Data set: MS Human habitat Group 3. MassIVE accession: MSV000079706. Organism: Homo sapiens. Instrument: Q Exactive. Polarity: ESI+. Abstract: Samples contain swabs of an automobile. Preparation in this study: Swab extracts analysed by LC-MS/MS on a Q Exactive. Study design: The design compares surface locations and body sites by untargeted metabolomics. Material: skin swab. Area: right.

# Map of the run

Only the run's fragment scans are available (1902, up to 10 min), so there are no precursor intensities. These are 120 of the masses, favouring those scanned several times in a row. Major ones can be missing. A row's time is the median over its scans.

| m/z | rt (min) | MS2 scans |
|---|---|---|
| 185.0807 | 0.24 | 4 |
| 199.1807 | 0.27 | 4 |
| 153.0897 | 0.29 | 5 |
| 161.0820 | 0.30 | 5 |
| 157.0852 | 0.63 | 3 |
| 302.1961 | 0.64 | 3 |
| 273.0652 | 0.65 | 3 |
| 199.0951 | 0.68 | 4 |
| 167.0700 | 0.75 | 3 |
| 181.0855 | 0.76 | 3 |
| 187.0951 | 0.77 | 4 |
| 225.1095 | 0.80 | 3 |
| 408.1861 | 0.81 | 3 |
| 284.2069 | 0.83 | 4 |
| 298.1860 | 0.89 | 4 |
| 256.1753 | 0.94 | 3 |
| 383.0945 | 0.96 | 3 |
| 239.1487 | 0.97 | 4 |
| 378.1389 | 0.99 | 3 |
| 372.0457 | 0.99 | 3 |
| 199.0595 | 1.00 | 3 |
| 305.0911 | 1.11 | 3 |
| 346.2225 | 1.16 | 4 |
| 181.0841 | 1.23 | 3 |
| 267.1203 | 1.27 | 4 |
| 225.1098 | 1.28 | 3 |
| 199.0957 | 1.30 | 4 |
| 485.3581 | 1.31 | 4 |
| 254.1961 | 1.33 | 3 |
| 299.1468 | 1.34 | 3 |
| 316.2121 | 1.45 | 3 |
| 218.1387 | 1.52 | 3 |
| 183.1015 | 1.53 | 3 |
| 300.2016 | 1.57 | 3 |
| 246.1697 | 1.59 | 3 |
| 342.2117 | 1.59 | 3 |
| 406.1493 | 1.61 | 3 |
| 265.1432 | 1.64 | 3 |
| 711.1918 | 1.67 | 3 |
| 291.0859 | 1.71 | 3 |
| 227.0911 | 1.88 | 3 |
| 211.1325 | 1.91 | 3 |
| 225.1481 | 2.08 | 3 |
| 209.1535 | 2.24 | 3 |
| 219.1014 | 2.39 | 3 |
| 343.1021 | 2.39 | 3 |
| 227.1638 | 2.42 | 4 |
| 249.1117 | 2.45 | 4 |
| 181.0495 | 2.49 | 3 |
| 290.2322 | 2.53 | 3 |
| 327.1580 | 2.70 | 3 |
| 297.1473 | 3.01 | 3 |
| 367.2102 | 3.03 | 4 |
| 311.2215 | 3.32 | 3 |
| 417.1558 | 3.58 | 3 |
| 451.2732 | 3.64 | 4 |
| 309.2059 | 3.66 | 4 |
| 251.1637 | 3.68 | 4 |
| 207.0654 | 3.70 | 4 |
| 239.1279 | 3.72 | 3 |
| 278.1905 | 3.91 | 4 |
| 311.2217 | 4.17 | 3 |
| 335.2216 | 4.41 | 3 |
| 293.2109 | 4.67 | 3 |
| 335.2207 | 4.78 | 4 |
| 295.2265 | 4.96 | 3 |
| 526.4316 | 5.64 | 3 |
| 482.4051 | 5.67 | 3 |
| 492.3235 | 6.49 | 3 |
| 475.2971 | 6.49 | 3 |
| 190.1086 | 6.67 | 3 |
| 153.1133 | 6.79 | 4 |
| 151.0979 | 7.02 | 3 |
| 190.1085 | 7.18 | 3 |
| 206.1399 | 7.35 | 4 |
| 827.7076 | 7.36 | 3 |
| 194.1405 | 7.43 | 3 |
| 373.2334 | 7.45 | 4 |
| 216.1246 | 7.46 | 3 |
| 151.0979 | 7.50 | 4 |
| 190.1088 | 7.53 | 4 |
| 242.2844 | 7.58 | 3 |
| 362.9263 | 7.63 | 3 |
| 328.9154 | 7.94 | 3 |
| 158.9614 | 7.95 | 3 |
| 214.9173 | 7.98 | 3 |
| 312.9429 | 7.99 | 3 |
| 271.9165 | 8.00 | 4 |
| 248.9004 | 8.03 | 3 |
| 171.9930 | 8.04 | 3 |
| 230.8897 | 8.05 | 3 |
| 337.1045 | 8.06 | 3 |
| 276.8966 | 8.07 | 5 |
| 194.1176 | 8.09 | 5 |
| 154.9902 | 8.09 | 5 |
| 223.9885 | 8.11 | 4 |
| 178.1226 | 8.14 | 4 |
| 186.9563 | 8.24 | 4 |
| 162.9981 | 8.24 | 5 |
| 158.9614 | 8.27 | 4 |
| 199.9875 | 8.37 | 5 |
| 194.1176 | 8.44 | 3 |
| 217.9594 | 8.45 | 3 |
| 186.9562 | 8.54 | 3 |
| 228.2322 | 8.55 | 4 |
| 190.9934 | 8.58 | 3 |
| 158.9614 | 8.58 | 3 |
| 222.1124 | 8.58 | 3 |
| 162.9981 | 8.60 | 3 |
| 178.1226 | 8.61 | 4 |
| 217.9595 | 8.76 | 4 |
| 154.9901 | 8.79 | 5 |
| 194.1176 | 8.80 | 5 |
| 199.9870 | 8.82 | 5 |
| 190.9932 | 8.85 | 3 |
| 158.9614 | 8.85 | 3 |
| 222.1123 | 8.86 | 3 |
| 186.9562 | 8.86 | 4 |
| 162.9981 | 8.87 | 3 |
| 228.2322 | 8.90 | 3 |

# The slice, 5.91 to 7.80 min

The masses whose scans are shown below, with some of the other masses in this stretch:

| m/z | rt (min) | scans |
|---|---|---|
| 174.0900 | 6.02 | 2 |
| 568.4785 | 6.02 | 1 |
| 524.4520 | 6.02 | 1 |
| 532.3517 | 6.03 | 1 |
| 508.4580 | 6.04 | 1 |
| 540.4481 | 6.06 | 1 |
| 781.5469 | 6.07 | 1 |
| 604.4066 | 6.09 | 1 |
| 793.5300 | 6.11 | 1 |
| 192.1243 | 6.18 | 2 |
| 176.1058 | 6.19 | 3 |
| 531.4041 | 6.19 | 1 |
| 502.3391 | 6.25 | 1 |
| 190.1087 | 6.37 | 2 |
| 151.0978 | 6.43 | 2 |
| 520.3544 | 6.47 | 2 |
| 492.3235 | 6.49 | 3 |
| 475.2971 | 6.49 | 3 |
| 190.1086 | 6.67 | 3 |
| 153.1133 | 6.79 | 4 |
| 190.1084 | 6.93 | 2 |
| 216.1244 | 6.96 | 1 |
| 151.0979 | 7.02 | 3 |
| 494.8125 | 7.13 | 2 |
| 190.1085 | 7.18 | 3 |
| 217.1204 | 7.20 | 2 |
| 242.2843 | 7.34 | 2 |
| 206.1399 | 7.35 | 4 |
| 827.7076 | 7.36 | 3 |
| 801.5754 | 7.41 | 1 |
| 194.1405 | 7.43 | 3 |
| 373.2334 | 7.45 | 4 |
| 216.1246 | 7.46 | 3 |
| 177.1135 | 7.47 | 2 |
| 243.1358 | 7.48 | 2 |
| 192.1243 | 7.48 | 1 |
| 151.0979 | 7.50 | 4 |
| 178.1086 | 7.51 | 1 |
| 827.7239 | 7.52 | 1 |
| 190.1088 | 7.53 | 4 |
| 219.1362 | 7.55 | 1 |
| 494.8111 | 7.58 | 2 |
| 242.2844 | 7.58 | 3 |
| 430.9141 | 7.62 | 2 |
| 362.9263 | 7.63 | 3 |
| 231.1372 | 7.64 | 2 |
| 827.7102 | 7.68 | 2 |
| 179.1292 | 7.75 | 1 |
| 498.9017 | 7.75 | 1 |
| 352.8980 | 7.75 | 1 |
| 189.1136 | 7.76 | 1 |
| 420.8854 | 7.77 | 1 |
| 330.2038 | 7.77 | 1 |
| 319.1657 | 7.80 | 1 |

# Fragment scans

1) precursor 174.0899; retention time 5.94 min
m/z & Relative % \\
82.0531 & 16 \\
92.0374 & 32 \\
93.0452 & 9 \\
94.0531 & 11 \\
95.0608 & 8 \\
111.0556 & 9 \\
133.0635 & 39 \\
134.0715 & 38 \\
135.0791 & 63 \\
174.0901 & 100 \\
By mass alone: 95.0608 C5H7N2+.

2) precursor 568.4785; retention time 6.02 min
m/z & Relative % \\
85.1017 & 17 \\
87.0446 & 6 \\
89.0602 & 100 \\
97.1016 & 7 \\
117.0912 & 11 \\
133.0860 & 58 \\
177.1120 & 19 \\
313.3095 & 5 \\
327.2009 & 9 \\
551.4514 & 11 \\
[M+NH4]+ of C30H62O8; a weak lead is CCCCCCCCCCCCCCCCOCCOCCOCCOCCOCCOCCOCCO or something close to it.
Peak assignments:
85.1017 C6H13+
87.0446 C4H7O2+
97.1016 C7H13+
117.0912 C6H13O2+
327.2009 C14H31O8+
551.4514 C30H63O8+ loss of NH3

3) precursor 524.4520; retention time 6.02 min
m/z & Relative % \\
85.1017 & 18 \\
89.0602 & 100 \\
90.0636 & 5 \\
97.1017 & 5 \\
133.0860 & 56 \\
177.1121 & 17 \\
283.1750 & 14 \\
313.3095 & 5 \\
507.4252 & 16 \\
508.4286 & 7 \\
[M+NH4]+ of C28H58O7; a weak lead is CCCCCCCCCCCCCCCCOCCOCCOCCOCCOCCOCCO or something close to it. Class: Organooxygen compounds.
Peak assignments:
85.1017 C6H13+
97.1017 C7H13+
283.1750 C12H27O7+
507.4252 C28H59O7+ loss of NH3

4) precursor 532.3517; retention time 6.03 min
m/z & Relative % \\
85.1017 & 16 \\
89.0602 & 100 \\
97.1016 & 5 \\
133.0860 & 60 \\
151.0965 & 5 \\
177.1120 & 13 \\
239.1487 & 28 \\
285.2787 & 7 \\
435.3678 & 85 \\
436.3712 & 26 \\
[M+NH4]+ of C24H50O9S; a weak lead is CCCCCCCCCCCCCCOCCOCCOCCOCCOCCOS(=O)(=O)O or something close to it.
Peak assignments:
85.1017 C6H13+
89.0602 C4H9O2+
97.1016 C7H13+
151.0965 C6H15O4+
177.1120 C8H17O4+
239.1487 C10H23O6+
285.2787 C18H37O2+
435.3678 C24H51O6+ loss of H3NO3S

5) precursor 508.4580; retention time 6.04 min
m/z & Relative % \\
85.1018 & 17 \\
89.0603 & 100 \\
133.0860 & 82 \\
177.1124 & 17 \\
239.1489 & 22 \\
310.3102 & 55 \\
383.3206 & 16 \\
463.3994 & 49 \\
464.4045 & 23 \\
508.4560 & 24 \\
Neutral losses: C2H7N to 463.3994. By mass alone: 89.0603 C4H9O2+, 85.1018 C6H13+.

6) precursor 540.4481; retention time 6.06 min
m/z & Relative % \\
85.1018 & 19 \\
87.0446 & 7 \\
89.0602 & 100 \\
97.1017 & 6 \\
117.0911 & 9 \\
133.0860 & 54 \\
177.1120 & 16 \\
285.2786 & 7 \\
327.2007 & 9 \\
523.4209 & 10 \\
[M+NH4]+ of C28H58O8; a weak lead is CCCCCCCCCCCCCCOCCOCCOCCOCCOCCOCCOCCO or something close to it. Class: Organooxygen compounds.
Peak assignments:
85.1018 C6H13+
87.0446 C4H7O2+
97.1017 C7H13+
117.0911 C6H13O2+
285.2786 C18H37O2+
327.2007 C14H31O8+
523.4209 C28H59O8+ loss of NH3

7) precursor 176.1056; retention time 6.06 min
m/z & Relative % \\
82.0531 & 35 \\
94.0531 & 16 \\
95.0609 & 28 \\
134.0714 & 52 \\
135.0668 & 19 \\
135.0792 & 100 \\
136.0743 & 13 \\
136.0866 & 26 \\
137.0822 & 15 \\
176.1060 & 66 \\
By mass alone: 136.0866 C7H10N3+, 134.0714 C7H8N3+.

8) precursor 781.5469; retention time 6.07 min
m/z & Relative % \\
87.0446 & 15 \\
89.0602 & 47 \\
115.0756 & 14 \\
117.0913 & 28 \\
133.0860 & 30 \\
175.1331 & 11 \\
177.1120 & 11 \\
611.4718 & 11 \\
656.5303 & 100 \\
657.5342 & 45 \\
By mass alone: 117.0913 C6H13O2+, 115.0756 C6H11O2+, 89.0602 C4H9O2+, 87.0446 C4H7O2+.

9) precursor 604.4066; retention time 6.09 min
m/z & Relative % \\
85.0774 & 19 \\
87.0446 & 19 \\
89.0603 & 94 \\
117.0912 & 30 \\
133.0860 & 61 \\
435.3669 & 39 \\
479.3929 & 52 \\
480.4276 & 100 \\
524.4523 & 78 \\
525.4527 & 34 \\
Best ion formula, uncertain: C28H62NO10S+. The call may need more than this one scan.
Ranked candidates for C28H58O10S [M+NH4]+:
CCCCCCCCCCCCCCCCOCCOCCOCCOCCOCCOCCOS(=O)(=O)O 30%
other 70%
Peak assignments:
87.0446 C4H7O2+
89.0603 C4H9O2+
117.0912 C6H13O2+
435.3669 C24H51O6+ loss of C4H11NO4S
479.3929 C26H55O7+ loss of C2H7NO3S

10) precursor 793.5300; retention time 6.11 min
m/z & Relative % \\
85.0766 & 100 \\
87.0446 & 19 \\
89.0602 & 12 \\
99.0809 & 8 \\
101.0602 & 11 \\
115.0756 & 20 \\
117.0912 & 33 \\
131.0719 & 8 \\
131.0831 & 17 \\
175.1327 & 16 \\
By mass alone: 117.0912 C6H13O2+, 115.0756 C6H11O2+, 101.0602 C5H9O2+, 99.0809 C6H11O+, 89.0602 C4H9O2+, 87.0446 C4H7O2+, 85.0766 C4H9N2+.

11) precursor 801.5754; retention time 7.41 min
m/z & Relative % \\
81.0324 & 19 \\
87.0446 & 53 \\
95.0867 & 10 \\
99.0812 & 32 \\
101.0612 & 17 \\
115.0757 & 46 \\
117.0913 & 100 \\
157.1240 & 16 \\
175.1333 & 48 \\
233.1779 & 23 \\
By mass alone: 117.0913 C6H13O2+, 115.0757 C6H11O2+, 99.0812 C6H11O+, 87.0446 C4H7O2+.

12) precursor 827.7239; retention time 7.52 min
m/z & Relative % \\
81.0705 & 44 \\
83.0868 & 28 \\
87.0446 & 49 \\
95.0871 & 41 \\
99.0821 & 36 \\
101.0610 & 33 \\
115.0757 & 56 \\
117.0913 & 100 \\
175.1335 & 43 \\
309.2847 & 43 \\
By mass alone: 117.0913 C6H13O2+, 115.0757 C6H11O2+, 87.0446 C4H7O2+, 81.0705 C6H9+.

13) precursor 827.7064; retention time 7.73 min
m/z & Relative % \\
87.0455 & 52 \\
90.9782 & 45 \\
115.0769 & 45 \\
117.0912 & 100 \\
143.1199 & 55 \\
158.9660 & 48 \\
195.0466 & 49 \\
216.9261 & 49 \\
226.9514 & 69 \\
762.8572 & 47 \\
Best ion formula, uncertain: C51H96NaO6+. Another ion of the same compound would help confirm this.

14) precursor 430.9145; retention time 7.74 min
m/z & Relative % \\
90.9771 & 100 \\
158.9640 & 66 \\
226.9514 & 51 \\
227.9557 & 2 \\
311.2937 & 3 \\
Likely salt cluster ion.

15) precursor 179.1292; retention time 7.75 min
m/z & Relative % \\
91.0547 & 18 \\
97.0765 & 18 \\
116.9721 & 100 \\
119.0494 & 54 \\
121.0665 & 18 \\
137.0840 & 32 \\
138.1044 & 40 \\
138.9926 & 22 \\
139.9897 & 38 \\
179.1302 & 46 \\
Ion formula C9H15N4+; adduct and structure open. A better scan would help confirm this. Some main peaks are unassigned, so the spectrum may be mixed.

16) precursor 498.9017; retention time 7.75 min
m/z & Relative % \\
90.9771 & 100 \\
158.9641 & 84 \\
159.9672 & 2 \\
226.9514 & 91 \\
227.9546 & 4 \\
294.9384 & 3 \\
Likely salt cluster ion.

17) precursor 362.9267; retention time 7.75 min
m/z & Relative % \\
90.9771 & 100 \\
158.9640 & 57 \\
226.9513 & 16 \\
Likely salt cluster ion.

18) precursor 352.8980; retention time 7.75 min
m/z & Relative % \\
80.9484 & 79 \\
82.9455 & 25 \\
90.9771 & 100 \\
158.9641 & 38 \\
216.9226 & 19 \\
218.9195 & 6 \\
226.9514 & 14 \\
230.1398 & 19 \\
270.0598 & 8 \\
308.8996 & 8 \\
Reads as salt cluster ion (C4H4O8ClNa6+).

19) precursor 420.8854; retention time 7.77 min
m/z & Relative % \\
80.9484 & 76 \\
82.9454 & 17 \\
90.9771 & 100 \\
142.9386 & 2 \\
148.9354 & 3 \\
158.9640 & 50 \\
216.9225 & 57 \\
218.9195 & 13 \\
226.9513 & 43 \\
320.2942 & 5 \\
Likely inorganic or metal-containing ion.

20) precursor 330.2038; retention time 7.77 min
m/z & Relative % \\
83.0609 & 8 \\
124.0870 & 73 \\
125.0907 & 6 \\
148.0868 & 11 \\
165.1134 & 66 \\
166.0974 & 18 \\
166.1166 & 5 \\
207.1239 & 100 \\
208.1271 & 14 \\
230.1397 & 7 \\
By mass alone: 166.0974 C8H12N3O+, 124.0870 C6H10N3+, 83.0609 C4H7N2+.

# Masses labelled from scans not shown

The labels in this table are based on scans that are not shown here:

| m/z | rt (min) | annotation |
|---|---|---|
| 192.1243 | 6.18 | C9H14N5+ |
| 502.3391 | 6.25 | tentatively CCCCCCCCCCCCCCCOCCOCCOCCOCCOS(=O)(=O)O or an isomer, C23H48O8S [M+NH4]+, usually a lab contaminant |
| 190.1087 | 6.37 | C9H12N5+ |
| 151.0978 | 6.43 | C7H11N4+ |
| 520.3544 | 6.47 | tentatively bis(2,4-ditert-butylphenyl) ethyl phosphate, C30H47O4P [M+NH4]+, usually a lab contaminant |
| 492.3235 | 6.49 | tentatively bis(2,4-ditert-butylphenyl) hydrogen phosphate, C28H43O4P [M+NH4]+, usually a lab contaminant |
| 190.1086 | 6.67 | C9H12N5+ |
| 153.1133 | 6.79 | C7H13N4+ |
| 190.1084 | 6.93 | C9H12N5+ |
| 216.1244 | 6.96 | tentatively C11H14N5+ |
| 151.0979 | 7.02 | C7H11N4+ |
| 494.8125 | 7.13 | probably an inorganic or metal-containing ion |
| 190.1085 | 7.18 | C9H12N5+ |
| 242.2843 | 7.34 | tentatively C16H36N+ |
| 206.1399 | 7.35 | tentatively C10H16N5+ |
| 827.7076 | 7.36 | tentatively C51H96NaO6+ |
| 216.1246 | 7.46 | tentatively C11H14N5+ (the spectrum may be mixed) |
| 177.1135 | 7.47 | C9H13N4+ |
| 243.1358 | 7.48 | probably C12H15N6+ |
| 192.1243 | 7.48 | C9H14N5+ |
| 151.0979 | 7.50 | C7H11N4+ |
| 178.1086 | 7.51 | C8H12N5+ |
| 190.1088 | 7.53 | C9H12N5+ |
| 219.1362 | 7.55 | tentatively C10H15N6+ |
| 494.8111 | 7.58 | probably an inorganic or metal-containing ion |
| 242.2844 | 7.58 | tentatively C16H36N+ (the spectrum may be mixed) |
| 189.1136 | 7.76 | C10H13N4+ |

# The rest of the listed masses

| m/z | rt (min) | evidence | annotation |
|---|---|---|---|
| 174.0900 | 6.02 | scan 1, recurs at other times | not assigned (perhaps background, or a peak's tail) |
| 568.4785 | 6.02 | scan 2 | tentatively CCCCCCCCCCCCCCCCOCCOCCOCCOCCOCCOCCOCCO or an isomer, C30H62O8 [M+NH4]+, usually a lab contaminant |
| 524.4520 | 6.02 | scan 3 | tentatively CCCCCCCCCCCCCCCCOCCOCCOCCOCCOCCOCCO or an isomer, C28H58O7 [M+NH4]+, usually a lab contaminant |
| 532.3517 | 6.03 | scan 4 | tentatively CCCCCCCCCCCCCCOCCOCCOCCOCCOCCOS(=O)(=O)O or an isomer, C24H50O9S [M+NH4]+, usually a lab contaminant |
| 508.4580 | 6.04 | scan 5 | not assigned |
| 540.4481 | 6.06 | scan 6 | tentatively CCCCCCCCCCCCCCOCCOCCOCCOCCOCCOCCOCCO or an isomer, C28H58O8 [M+NH4]+, usually a lab contaminant |
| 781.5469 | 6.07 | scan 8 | not assigned |
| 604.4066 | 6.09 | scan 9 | tentatively C28H62NO10S+ |
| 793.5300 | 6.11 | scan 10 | not assigned |
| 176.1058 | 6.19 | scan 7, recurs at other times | not assigned (perhaps background, or a peak's tail) |
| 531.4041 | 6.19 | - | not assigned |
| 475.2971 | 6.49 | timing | probably [M+H]+ of the molecule that gives 492.3235 (C28H43O4P), usually a lab contaminant |
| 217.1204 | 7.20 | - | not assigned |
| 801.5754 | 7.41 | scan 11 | not assigned |
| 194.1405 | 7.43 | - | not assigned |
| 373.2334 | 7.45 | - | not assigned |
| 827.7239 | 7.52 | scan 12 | not assigned |
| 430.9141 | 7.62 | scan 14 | probably a salt cluster ion |
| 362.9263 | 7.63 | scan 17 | probably a salt cluster ion |
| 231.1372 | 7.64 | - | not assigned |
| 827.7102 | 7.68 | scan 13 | tentatively C51H96NaO6+ |
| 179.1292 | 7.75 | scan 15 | probably C9H15N4+ (the spectrum may be mixed) |
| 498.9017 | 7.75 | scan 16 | probably a salt cluster ion |
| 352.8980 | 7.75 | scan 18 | probably a salt cluster ion |
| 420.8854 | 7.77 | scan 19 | probably an inorganic or metal-containing ion |
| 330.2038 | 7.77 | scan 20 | not assigned |
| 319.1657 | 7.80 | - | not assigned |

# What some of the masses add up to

- At 6.49 min, 2 masses probably come from one molecule, tentatively bis(2,4-ditert-butylphenyl) hydrogen phosphate (C28H43O4P), usually a lab contaminant: 492.3235 [M+NH4]+ and 475.2971 [M+H]+.